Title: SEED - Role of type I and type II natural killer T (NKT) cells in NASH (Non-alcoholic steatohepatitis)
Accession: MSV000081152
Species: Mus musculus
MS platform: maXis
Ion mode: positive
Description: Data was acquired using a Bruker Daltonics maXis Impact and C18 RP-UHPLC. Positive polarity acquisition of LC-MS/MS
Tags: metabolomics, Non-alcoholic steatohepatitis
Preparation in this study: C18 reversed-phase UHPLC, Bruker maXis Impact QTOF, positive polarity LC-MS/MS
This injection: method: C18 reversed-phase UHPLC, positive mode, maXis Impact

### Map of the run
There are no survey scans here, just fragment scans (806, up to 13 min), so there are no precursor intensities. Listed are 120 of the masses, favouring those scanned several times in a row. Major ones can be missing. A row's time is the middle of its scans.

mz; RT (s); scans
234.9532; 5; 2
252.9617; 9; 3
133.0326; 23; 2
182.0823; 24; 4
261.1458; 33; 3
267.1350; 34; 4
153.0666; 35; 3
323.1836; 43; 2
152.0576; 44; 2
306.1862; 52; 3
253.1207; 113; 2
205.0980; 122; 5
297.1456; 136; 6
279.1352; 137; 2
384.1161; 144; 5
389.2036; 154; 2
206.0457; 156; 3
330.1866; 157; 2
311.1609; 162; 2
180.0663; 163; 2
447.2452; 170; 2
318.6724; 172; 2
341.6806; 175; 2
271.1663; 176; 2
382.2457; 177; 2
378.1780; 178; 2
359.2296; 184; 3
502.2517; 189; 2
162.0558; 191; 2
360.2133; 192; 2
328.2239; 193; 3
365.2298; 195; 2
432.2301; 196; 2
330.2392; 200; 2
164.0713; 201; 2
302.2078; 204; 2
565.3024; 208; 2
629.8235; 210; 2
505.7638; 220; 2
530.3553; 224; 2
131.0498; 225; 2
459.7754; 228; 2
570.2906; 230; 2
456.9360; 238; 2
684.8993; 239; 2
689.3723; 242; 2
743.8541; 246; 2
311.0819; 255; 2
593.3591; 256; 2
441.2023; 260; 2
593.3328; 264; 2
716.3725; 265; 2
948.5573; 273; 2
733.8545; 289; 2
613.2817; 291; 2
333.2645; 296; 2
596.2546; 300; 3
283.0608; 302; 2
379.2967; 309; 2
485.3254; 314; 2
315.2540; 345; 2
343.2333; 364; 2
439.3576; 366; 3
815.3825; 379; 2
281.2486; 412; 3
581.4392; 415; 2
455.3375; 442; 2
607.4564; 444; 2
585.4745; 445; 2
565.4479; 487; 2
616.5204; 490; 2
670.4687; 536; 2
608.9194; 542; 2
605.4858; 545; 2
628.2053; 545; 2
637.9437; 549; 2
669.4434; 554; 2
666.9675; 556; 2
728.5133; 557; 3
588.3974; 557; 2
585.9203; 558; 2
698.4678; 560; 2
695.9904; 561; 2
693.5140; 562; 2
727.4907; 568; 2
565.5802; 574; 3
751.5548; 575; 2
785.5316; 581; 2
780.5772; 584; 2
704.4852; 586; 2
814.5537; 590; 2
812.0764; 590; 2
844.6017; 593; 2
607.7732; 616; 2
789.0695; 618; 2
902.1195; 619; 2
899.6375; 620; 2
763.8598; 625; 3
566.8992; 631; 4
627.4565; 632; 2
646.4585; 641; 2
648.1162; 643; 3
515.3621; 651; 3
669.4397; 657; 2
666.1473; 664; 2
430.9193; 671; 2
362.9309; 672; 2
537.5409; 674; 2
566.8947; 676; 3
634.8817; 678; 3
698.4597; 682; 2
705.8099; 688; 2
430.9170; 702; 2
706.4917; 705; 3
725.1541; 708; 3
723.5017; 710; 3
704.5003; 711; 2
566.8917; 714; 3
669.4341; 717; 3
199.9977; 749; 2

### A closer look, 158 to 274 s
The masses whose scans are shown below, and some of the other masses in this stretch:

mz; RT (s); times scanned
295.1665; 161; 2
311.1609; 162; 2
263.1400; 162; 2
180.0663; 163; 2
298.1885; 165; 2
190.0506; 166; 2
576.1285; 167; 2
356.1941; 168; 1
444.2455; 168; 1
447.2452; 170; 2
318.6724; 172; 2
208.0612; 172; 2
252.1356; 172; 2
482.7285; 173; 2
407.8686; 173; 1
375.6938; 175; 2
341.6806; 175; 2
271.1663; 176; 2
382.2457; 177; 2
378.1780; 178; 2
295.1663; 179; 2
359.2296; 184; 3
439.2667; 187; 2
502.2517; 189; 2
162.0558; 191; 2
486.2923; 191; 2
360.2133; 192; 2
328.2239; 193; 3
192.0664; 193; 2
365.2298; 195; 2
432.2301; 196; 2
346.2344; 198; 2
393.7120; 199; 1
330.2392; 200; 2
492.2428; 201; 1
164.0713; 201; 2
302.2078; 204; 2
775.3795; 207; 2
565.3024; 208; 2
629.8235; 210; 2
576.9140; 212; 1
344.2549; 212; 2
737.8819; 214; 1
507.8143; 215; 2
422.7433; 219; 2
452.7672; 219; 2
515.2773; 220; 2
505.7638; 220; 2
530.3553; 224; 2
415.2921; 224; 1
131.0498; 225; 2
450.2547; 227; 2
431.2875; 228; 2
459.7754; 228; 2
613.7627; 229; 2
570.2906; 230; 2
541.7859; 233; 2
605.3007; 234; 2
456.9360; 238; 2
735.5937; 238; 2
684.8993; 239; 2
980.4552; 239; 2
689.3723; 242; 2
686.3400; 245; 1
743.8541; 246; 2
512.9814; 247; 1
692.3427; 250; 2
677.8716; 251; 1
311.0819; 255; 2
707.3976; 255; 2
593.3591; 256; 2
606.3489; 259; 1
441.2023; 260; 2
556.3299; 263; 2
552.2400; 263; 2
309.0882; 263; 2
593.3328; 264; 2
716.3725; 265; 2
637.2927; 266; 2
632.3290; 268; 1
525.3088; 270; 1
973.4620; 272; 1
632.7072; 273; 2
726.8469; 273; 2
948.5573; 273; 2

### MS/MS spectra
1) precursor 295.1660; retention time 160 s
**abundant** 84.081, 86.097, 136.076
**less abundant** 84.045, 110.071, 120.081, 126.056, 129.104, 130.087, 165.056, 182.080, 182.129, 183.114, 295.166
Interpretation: [M+H]+ of C15H22N2O4; a weak lead is H-Leu-Tyr-OH, CC(C)CC(N)C(=O)NC(Cc1ccc(O)cc1)C(=O)O or something close to it.
Annotated peaks:
- 84.045 = C4H6NO+
- 84.081 = C5H10N+
- 86.097 = C5H12N+
- 120.081 = C8H10N+ (C7H13NO4 lost)
- 126.056 = C6H8NO2+ (C9H15NO2 lost)
- 130.087 = C6H12NO2+ (C9H11NO2 lost)
- 136.076 = C8H10NO+ (C7H13NO3 lost)
- 165.056 = C9H9O3+ (C6H14N2O lost)
- 183.114 = C9H15N2O2+ (C6H8O2 lost)
- 295.166 = C15H23N2O4+ precursor

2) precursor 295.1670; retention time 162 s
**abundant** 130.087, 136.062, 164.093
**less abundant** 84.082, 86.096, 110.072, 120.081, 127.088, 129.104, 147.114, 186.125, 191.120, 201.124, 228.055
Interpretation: Composition C15H23N2O4+; not identified further. A better scan would help confirm this.
Annotated peaks:
- 84.082 = C5H10N+
- 86.096 = C5H12N+
- 120.081 = C8H10N+ (C7H13NO4 lost)
- 127.088 = C6H11N2O+ (C9H12O3 lost)
- 130.087 = C6H12NO2+ (C9H11NO2 lost)
- 147.114 = C6H15N2O2+ (C9H8O2 lost)
- 164.093 = C6H14NO4+ (C9H9N lost)
- 191.120 = C11H15N2O+ (C4H8O3 lost)
- 201.124 = C9H17N2O3+ (C6H6O lost)

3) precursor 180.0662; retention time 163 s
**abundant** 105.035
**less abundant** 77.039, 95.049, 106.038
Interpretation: Composition C9H10NO3+; not identified further. A better scan would help confirm this. Much of the strong signal is not assigned to this ion.

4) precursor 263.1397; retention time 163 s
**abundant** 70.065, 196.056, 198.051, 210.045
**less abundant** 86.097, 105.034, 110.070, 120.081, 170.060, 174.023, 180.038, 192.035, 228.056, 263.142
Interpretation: Best ion formula, uncertain: C14H19N2O3+. A better scan would help confirm this. Much of the strong signal is not assigned to this ion.

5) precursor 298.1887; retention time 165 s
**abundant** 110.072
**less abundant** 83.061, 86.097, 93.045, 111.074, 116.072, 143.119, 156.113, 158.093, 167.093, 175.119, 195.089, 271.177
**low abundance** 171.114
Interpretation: Fragments with one fitting formula: 93.045 C5H5N2+, 86.097 C5H12N+, 83.061 C4H7N2+. Often a marker: 86.097 (leucine or isoleucine immonium); isomers are possible. Ranked ion formulas (unconfirmed): C13H24N5O3+ 0.17. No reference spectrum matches.

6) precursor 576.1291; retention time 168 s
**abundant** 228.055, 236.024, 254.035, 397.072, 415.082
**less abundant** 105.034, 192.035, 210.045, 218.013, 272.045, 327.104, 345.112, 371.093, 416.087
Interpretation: No confident formula. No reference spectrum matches.

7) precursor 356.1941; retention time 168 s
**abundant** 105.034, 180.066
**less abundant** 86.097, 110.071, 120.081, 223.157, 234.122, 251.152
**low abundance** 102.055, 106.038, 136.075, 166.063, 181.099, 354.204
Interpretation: Best ion formula, uncertain: C15H26N5O5+. The call may need more than this one scan.
Annotated peaks:
- 86.097 = C5H12N+
- 105.034 = C7H5O+
- 110.071 = C5H8N3+
- 120.081 = C8H10N+
- 180.066 = C9H10NO3+ (C6H16N4O2 lost)
- 223.157 = C11H19N4O+ (C4H7NO4 lost)
- 251.152 = C12H19N4O2+ (C3H7NO3 lost)

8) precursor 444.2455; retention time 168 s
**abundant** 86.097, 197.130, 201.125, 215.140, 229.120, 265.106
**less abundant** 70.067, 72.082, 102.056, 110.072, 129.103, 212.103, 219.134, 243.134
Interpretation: Ion C19H34N5O7+, likely [M+H]+ of C19H33N5O7; structure open. A better scan would help confirm this.
Annotated peaks:
- 70.067 = C4H8N+
- 72.082 = C4H10N+
- 86.097 = C5H12N+
- 102.056 = C4H8NO2+
- 110.072 = C5H8N3+
- 129.103 = C6H13N2O+
- 197.130 = C10H17N2O2+
- 201.125 = C9H17N2O3+
- 212.103 = C9H14N3O3+
- 215.140 = C10H19N2O3+
- 219.134 = C9H19N2O4+
- 229.120 = C10H17N2O4+
- 243.134 = C11H19N2O4+
- 265.106 = C9H17N2O7+ (C10H17N3 lost)

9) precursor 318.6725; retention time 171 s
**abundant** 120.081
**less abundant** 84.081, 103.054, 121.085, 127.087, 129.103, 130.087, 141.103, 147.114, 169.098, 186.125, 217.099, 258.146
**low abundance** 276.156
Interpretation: Fragments with one fitting formula: 103.054 C8H7+, 84.081 C5H10N+. No confident formula. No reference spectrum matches.

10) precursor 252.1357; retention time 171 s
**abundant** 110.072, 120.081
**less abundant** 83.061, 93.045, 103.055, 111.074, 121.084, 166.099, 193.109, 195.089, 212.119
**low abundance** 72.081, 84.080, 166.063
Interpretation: Fragments with one fitting formula: 120.081 C8H10N+, 103.055 C8H7+, 93.045 C5H5N2+, 83.061 C4H7N2+. Often a marker: 120.081 (phenylalanine immonium); isomers are possible. Ranked ion formulas (unconfirmed): C12H18N3O3+ 0.35. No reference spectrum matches.

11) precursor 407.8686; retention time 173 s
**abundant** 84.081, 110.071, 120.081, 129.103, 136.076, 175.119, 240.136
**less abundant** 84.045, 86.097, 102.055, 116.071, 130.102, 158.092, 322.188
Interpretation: Fragments with one fitting formula: 120.081 C8H10N+, 116.071 C5H10NO2+, 102.055 C4H8NO2+, 86.097 C5H12N+, 84.081 C5H10N+, 84.045 C4H6NO+. Often a marker: 120.081 (phenylalanine immonium), 86.097 (leucine or isoleucine immonium), 84.081 (lysine or pipecolate immonium); isomers are possible. No confident formula. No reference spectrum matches.

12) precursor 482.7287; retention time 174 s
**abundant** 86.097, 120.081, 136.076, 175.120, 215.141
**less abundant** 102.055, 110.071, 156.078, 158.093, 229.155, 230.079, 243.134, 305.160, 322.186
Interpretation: Fragments with one fitting formula: 120.081 C8H10N+, 102.055 C4H8NO2+, 86.097 C5H12N+. Often a marker: 120.081 (phenylalanine immonium), 86.097 (leucine or isoleucine immonium); isomers are possible. No confident formula. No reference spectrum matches.

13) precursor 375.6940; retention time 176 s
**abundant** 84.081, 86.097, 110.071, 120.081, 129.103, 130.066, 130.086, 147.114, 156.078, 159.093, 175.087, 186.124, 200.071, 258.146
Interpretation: Fragments with one fitting formula: 130.066 C9H8N+, 120.081 C8H10N+, 86.097 C5H12N+, 84.081 C5H10N+. Often a marker: 130.066 (indole methylene), 120.081 (phenylalanine immonium), 86.097 (leucine or isoleucine immonium); isomers are possible. No confident formula. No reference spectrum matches.

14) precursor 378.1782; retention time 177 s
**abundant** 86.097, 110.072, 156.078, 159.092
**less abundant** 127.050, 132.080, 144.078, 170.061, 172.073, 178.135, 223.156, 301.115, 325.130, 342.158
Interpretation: Fragments with one fitting formula: 127.050 C5H7N2O2+, 86.097 C5H12N+. Often a marker: 86.097 (leucine or isoleucine immonium); isomers are possible. Ranked ion formulas (unconfirmed): C17H24N5O5+ 0.19. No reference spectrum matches.

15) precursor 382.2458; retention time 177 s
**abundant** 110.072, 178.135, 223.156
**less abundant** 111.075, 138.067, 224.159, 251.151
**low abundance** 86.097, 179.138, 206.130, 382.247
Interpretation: Ion C18H32N5O4+, likely [M+H]+ of C18H31N5O4; structure open. Likely class: Polypeptides.
Structure candidates for C18H31N5O4 [M+H]+, most likely first:
- 0.16 CC(C)CC(NC(=O)C(CC(C)C)NC(=O)C(N)Cc1cnc[nH]1)C(=O)O
- 0.08 CCC(C)C(NC(=O)C(CC(C)C)NC(=O)C(N)Cc1cnc[nH]1)C(=O)O
- 0.08 CCC(C)C(NC(=O)C(NC(=O)C(N)Cc1cnc[nH]1)C(C)CC)C(=O)O
- 0.06 CCC(C)C(NC(=O)C(N)Cc1cnc[nH]1)C(=O)NC(CC(C)C)C(=O)O
- 0.62 other
Annotated peaks:
- 86.097 = C5H12N+
- 110.072 = C5H8N3+
- 138.067 = C6H8N3O+
- 178.135 = C10H16N3+
- 206.130 = C11H16N3O+ (C7H16N2O3 lost)
- 223.156 = C11H19N4O+ (C7H13NO3 lost)
- 251.151 = C12H19N4O2+ (C6H13NO2 lost)
- 382.247 = C18H32N5O4+ precursor

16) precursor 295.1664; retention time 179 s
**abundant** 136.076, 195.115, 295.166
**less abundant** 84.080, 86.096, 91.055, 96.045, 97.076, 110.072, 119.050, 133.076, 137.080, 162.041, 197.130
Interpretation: Ion C15H23N2O4+, likely [M+H]+ of C15H22N2O4; structure open.
Structure candidates for C15H22N2O4 [M+H]+, most likely first:
- 0.15 H-Tyr-Ile-OH, CCC(C)C(NC(=O)C(N)Cc1ccc(O)cc1)C(=O)O
- 0.09 H-Tyr-Leu-OH, CC(C)CC(NC(=O)C(N)Cc1ccc(O)cc1)C(=O)O
- 0.76 other
Annotated peaks:
- 84.080 = C5H10N+
- 86.096 = C5H12N+
- 91.055 = C7H7+
- 96.045 = C5H6NO+ (C10H17NO3 lost)
- 97.076 = C5H9N2+ (C10H14O4 lost)
- 119.050 = C8H7O+ (C7H16N2O3 lost)
- 133.076 = C8H9N2+ (C7H14O4 lost)
- 136.076 = C8H10NO+ (C7H13NO3 lost)
- 195.115 = C10H15N2O2+ (C5H8O2 lost)
- 197.130 = C10H17N2O2+ (C5H6O2 lost)
- 295.166 = C15H23N2O4+ precursor

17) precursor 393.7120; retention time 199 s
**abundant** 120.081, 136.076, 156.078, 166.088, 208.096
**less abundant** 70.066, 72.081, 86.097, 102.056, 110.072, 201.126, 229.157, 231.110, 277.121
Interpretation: Fragments with one fitting formula: 120.081 C8H10N+, 102.056 C4H8NO2+, 86.097 C5H12N+, 72.081 C4H10N+, 70.066 C4H8N+. Often a marker: 120.081 (phenylalanine immonium), 86.097 (leucine or isoleucine immonium); isomers are possible. No confident formula. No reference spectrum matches.

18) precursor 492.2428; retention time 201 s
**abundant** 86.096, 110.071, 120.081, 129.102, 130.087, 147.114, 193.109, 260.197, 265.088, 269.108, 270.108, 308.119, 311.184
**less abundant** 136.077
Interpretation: Fragments with one fitting formula: 130.087 C6H12NO2+, 120.081 C8H10N+, 110.071 C5H8N3+, 86.096 C5H12N+. Often a marker: 120.081 (phenylalanine immonium), 110.071 (histidine immonium), 86.096 (leucine or isoleucine immonium); isomers are possible. No confident formula. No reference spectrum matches.

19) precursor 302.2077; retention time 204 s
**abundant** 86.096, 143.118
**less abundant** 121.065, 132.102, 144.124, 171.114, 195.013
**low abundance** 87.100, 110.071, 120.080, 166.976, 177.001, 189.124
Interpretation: Ion C14H28N3O4+, likely [M+H]+ of C14H27N3O4; structure open.
Structure candidates for C14H27N3O4 [M+H]+, most likely first:
- 0.17 Gly-Ile-Ile, CCC(C)C(NC(=O)C(NC(=O)CN)C(C)CC)C(=O)O
- 0.05 Gly-Leu-Ile, CCC(C)C(NC(=O)C(CC(C)C)NC(=O)CN)C(=O)O
- 0.04 Gly-Ile-Leu, CCC(C)C(NC(=O)CN)C(=O)NC(CC(C)C)C(=O)O
- 0.74 other
Annotated peaks:
- 86.096 = C5H12N+
- 110.071 = C5H8N3+ (C9H20O4 lost)
- 120.080 = C8H10N+
- 121.065 = C8H9O+
- 132.102 = C6H14NO2+ (C8H14N2O2 lost)
- 143.118 = C7H15N2O+ (C7H13NO3 lost)
- 171.114 = C8H15N2O2+ (C6H13NO2 lost)

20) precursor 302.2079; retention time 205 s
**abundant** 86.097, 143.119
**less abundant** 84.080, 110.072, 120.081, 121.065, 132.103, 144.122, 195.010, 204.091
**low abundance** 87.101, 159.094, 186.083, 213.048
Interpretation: Ion C14H28N3O4+, likely [M+H]+ of C14H27N3O4; structure open.
Annotated peaks:
- 84.080 = C5H10N+
- 86.097 = C5H12N+
- 110.072 = C5H8N3+ (C9H20O4 lost)
- 120.081 = C8H10N+
- 121.065 = C8H9O+
- 132.103 = C6H14NO2+ (C8H14N2O2 lost)
- 143.119 = C7H15N2O+ (C7H13NO3 lost)

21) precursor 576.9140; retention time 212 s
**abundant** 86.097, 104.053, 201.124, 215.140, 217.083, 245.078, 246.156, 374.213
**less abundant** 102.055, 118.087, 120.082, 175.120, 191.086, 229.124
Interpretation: Fragments with one fitting formula: 120.082 C8H10N+, 118.087 C5H12NO2+, 102.055 C4H8NO2+, 86.097 C5H12N+. Often a marker: 120.082 (phenylalanine immonium), 86.097 (leucine or isoleucine immonium); isomers are possible. No confident formula. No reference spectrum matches.

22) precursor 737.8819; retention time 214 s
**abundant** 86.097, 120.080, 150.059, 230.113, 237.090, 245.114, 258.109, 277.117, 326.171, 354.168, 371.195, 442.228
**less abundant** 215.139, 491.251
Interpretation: Fragments with one fitting formula: 86.097 C5H12N+. Often a marker: 86.097 (leucine or isoleucine immonium); isomers are possible. No confident formula. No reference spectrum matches.

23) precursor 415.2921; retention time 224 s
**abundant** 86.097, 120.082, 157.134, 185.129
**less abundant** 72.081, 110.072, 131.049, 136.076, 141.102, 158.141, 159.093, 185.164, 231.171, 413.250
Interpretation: Best ion formula, uncertain: C20H39N4O5+.
Annotated peaks:
- 72.081 = C4H10N+
- 86.097 = C5H12N+
- 110.072 = C5H8N3+
- 120.082 = C8H10N+
- 131.049 = C9H7O+
- 136.076 = C8H10NO+
- 141.102 = C7H13N2O+
- 157.134 = C8H17N2O+
- 159.093 = C10H11N2+
- 185.129 = C9H17N2O2+
- 231.171 = C11H23N2O3+ (C9H16N2O2 lost)

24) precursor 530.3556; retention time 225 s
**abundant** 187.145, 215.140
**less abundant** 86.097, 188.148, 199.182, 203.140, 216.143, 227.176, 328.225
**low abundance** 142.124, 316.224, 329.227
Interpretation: Ion C25H48N5O7+, likely [M+H]+ of C25H47N5O7; structure open. Likely class: Carboxylic acids and derivatives.
Annotated peaks:
- 86.097 = C5H12N+
- 187.145 = C9H19N2O2+
- 199.182 = C11H23N2O+
- 203.140 = C9H19N2O3+
- 215.140 = C10H19N2O3+
- 227.176 = C12H23N2O2+
- 316.224 = C15H30N3O4+
- 328.225 = C16H30N3O4+

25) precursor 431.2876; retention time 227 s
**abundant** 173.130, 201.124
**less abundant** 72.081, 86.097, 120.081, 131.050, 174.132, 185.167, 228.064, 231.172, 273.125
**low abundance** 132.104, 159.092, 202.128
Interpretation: Ion C20H39N4O6+, likely [M+H]+ of C20H38N4O6; structure open.
Annotated peaks:
- 72.081 = C4H10N+
- 86.097 = C5H12N+
- 120.081 = C8H10N+
- 131.050 = C9H7O+
- 159.092 = C10H11N2+
- 173.130 = C8H17N2O2+
- 185.167 = C10H21N2O+
- 201.124 = C9H17N2O3+
- 231.172 = C11H23N2O3+

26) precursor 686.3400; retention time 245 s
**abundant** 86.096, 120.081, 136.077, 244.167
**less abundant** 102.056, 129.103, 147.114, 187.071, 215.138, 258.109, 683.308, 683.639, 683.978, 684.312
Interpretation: Fragments with one fitting formula: 120.081 C8H10N+, 102.056 C4H8NO2+, 86.096 C5H12N+. Often a marker: 120.081 (phenylalanine immonium), 86.096 (leucine or isoleucine immonium); isomers are possible. No confident formula. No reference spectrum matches.

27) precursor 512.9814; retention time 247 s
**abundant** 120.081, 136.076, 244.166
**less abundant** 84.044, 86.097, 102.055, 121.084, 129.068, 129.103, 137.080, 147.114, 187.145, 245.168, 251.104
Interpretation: Fragments with one fitting formula: 120.081 C8H10N+, 102.055 C4H8NO2+, 86.097 C5H12N+, 84.044 C4H6NO+. Often a marker: 120.081 (phenylalanine immonium), 86.097 (leucine or isoleucine immonium); isomers are possible. No confident formula. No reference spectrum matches.

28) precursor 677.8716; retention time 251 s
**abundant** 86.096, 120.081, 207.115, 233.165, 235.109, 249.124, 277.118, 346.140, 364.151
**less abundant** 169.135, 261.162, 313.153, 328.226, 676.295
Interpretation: Fragments with one fitting formula: 169.135 C9H17N2O+, 120.081 C8H10N+, 86.096 C5H12N+. Often a marker: 120.081 (phenylalanine immonium), 86.096 (leucine or isoleucine immonium); isomers are possible. No confident formula. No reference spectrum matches.

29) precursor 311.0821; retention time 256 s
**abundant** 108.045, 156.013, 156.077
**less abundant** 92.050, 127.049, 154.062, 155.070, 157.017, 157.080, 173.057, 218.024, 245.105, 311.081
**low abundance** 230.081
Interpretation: C12H14N4O4S, seen as [M+H]+. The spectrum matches Sulfadimethoxine, COc1cc(NS(=O)(=O)c2ccc(N)cc2)nc(OC)n1 (MSI level 2). Could also be Sulfadoxine (COc1ncnc(NS(=O)(=O)c2ccc(N)cc2)c1OC).
Annotated peaks:
- 92.050 = C6H6N+
- 108.045 = C6H6NO+
- 154.062 = C6H8N3O2+ (C6H7NO2S lost)
- 156.013 = C6H6NO2S+ (C6H9N3O2 lost)
- 156.077 = C6H10N3O2+ (C6H5NO2S lost)
- 173.057 = C6H9N2O4+ (C6H6N2S lost)
- 218.024 = C6H8N3O4S+ (C6H7N lost)
- 245.105 = C12H13N4O2+ (H2O2S lost)
- 311.081 = C12H15N4O4S+ precursor

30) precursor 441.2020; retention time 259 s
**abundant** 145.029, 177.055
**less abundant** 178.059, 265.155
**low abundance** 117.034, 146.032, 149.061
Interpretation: Level 2: Diferuloyl putrescine | C24H28N2O6 | [M+H]+ | COc1cc(C=CC(=O)NCCCCNC(=O)C=Cc2ccc(O)c(OC)c2)ccc1O Isomers are not excluded.
Annotated peaks:
- 117.034 = C8H5O+
- 145.029 = C9H5O2+
- 149.061 = C9H9O2+
- 177.055 = C10H9O3+ feruloyl acylium
- 265.155 = C14H21N2O3+ (C10H8O3 lost)

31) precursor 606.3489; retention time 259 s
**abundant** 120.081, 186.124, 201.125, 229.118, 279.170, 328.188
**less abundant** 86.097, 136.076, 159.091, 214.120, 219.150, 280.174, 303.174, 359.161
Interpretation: Ion C30H48N5O8+, likely [M+H]+ of C30H47N5O8; structure open.
Annotated peaks:
- 86.097 = C5H12N+
- 120.081 = C8H10N+
- 136.076 = C8H10NO+
- 159.091 = C10H11N2+
- 186.124 = C8H16N3O2+
- 201.125 = C9H17N2O3+
- 214.120 = C9H16N3O3+
- 219.150 = C13H19N2O+
- 229.118 = C10H17N2O4+
- 328.188 = C15H26N3O5+
- 359.161 = C19H23N2O5+

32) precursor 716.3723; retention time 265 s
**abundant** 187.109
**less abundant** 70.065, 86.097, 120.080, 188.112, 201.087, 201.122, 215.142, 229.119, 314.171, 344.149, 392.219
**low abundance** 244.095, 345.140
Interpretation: Fragments with one fitting formula: 86.097 C5H12N+, 70.065 C4H8N+. No confident formula. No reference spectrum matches.

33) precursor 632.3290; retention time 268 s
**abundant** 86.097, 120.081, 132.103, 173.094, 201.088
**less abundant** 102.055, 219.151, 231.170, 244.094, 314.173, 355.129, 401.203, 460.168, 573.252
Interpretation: Fragments with one fitting formula: 120.081 C8H10N+, 102.055 C4H8NO2+, 86.097 C5H12N+. Often a marker: 120.081 (phenylalanine immonium), 86.097 (leucine or isoleucine immonium); isomers are possible. No confident formula. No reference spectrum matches.

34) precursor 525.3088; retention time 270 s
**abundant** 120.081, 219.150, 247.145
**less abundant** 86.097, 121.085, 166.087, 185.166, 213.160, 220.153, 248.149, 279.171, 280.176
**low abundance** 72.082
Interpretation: Composition C29H41N4O5+; not identified further. Likely class: Polypeptides.
Annotated peaks:
- 86.097 = C5H12N+
- 120.081 = C8H10N+
- 166.087 = C9H12NO2+
- 185.166 = C10H21N2O+
- 213.160 = C11H21N2O2+
- 219.150 = C13H19N2O+
- 247.145 = C14H19N2O2+
- 279.171 = C15H23N2O3+

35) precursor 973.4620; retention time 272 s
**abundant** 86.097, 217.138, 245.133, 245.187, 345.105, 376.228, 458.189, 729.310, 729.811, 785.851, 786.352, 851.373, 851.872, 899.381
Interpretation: Fragments with one fitting formula: 86.097 C5H12N+. Often a marker: 86.097 (leucine or isoleucine immonium); isomers are possible. No confident formula. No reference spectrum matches.

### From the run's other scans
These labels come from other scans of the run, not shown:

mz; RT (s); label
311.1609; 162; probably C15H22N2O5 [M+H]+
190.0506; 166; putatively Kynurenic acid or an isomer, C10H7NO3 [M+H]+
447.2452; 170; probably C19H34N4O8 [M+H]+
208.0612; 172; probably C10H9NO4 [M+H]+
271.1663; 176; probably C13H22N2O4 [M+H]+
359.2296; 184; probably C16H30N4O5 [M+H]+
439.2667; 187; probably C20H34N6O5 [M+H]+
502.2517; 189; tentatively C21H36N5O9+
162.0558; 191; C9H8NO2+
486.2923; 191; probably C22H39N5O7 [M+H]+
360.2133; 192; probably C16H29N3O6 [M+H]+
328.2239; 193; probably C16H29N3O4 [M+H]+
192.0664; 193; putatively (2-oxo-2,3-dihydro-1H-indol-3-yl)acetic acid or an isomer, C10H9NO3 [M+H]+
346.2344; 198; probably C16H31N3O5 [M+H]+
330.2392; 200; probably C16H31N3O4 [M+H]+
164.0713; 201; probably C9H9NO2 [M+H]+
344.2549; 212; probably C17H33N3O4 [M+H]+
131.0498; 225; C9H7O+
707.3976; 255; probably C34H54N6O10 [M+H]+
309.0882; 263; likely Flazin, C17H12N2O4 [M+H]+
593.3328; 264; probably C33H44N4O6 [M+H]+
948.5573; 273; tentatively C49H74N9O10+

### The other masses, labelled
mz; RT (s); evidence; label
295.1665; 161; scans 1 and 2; tentatively H-Leu-Tyr-OH or an isomer, C15H22N2O4 [M+H]+
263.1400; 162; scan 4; tentatively C14H19N2O3+ (the spectrum may be mixed)
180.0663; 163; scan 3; probably C9H10NO3+ (the spectrum may be mixed)
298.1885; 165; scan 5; unassigned
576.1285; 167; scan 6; unassigned
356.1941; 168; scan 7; tentatively C15H26N5O5+
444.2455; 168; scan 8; probably C19H33N5O7 [M+H]+
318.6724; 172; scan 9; unassigned
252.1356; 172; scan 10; unassigned
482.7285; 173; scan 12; unassigned
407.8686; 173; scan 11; unassigned
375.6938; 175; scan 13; unassigned
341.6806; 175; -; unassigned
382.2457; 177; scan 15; probably C18H31N5O4 [M+H]+
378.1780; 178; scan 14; unassigned
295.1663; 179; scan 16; probably C15H22N2O4 [M+H]+
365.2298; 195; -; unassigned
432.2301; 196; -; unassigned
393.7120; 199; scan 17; unassigned
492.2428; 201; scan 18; unassigned
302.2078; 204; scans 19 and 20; probably C14H27N3O4 [M+H]+
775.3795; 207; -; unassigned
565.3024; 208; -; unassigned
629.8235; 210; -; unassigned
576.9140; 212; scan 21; unassigned
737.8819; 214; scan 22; unassigned
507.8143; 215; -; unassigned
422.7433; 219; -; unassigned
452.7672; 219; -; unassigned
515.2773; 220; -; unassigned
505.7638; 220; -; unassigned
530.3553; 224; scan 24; probably C25H47N5O7 [M+H]+
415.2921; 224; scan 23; tentatively C20H39N4O5+
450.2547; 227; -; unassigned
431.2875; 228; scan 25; probably C20H38N4O6 [M+H]+
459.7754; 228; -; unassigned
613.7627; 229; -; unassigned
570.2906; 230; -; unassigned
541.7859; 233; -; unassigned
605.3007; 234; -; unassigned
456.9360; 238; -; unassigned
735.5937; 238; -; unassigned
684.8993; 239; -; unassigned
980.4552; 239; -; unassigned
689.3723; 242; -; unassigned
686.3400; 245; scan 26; unassigned
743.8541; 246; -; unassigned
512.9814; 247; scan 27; unassigned
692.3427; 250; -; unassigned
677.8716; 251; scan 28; unassigned
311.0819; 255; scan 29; putatively Sulfadimethoxine or an isomer, C12H14N4O4S [M+H]+, often an added standard
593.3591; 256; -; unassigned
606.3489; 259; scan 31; probably C30H47N5O8 [M+H]+
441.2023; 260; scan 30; putatively Diferuloyl putrescine, C24H28N2O6 [M+H]+
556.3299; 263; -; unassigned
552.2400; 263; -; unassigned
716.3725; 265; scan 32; unassigned
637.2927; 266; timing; probably [M+2Na-H]+ of the molecule that gives 593.3328 (C33H44N4O6)
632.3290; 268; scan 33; unassigned
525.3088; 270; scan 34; C29H41N4O5+
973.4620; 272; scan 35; unassigned
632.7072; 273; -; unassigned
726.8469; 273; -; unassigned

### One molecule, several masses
- At 264 s, 2 masses probably come from one molecule, C33H44N4O6: 593.3328 [M+H]+ and 637.2927 [M+2Na-H]+.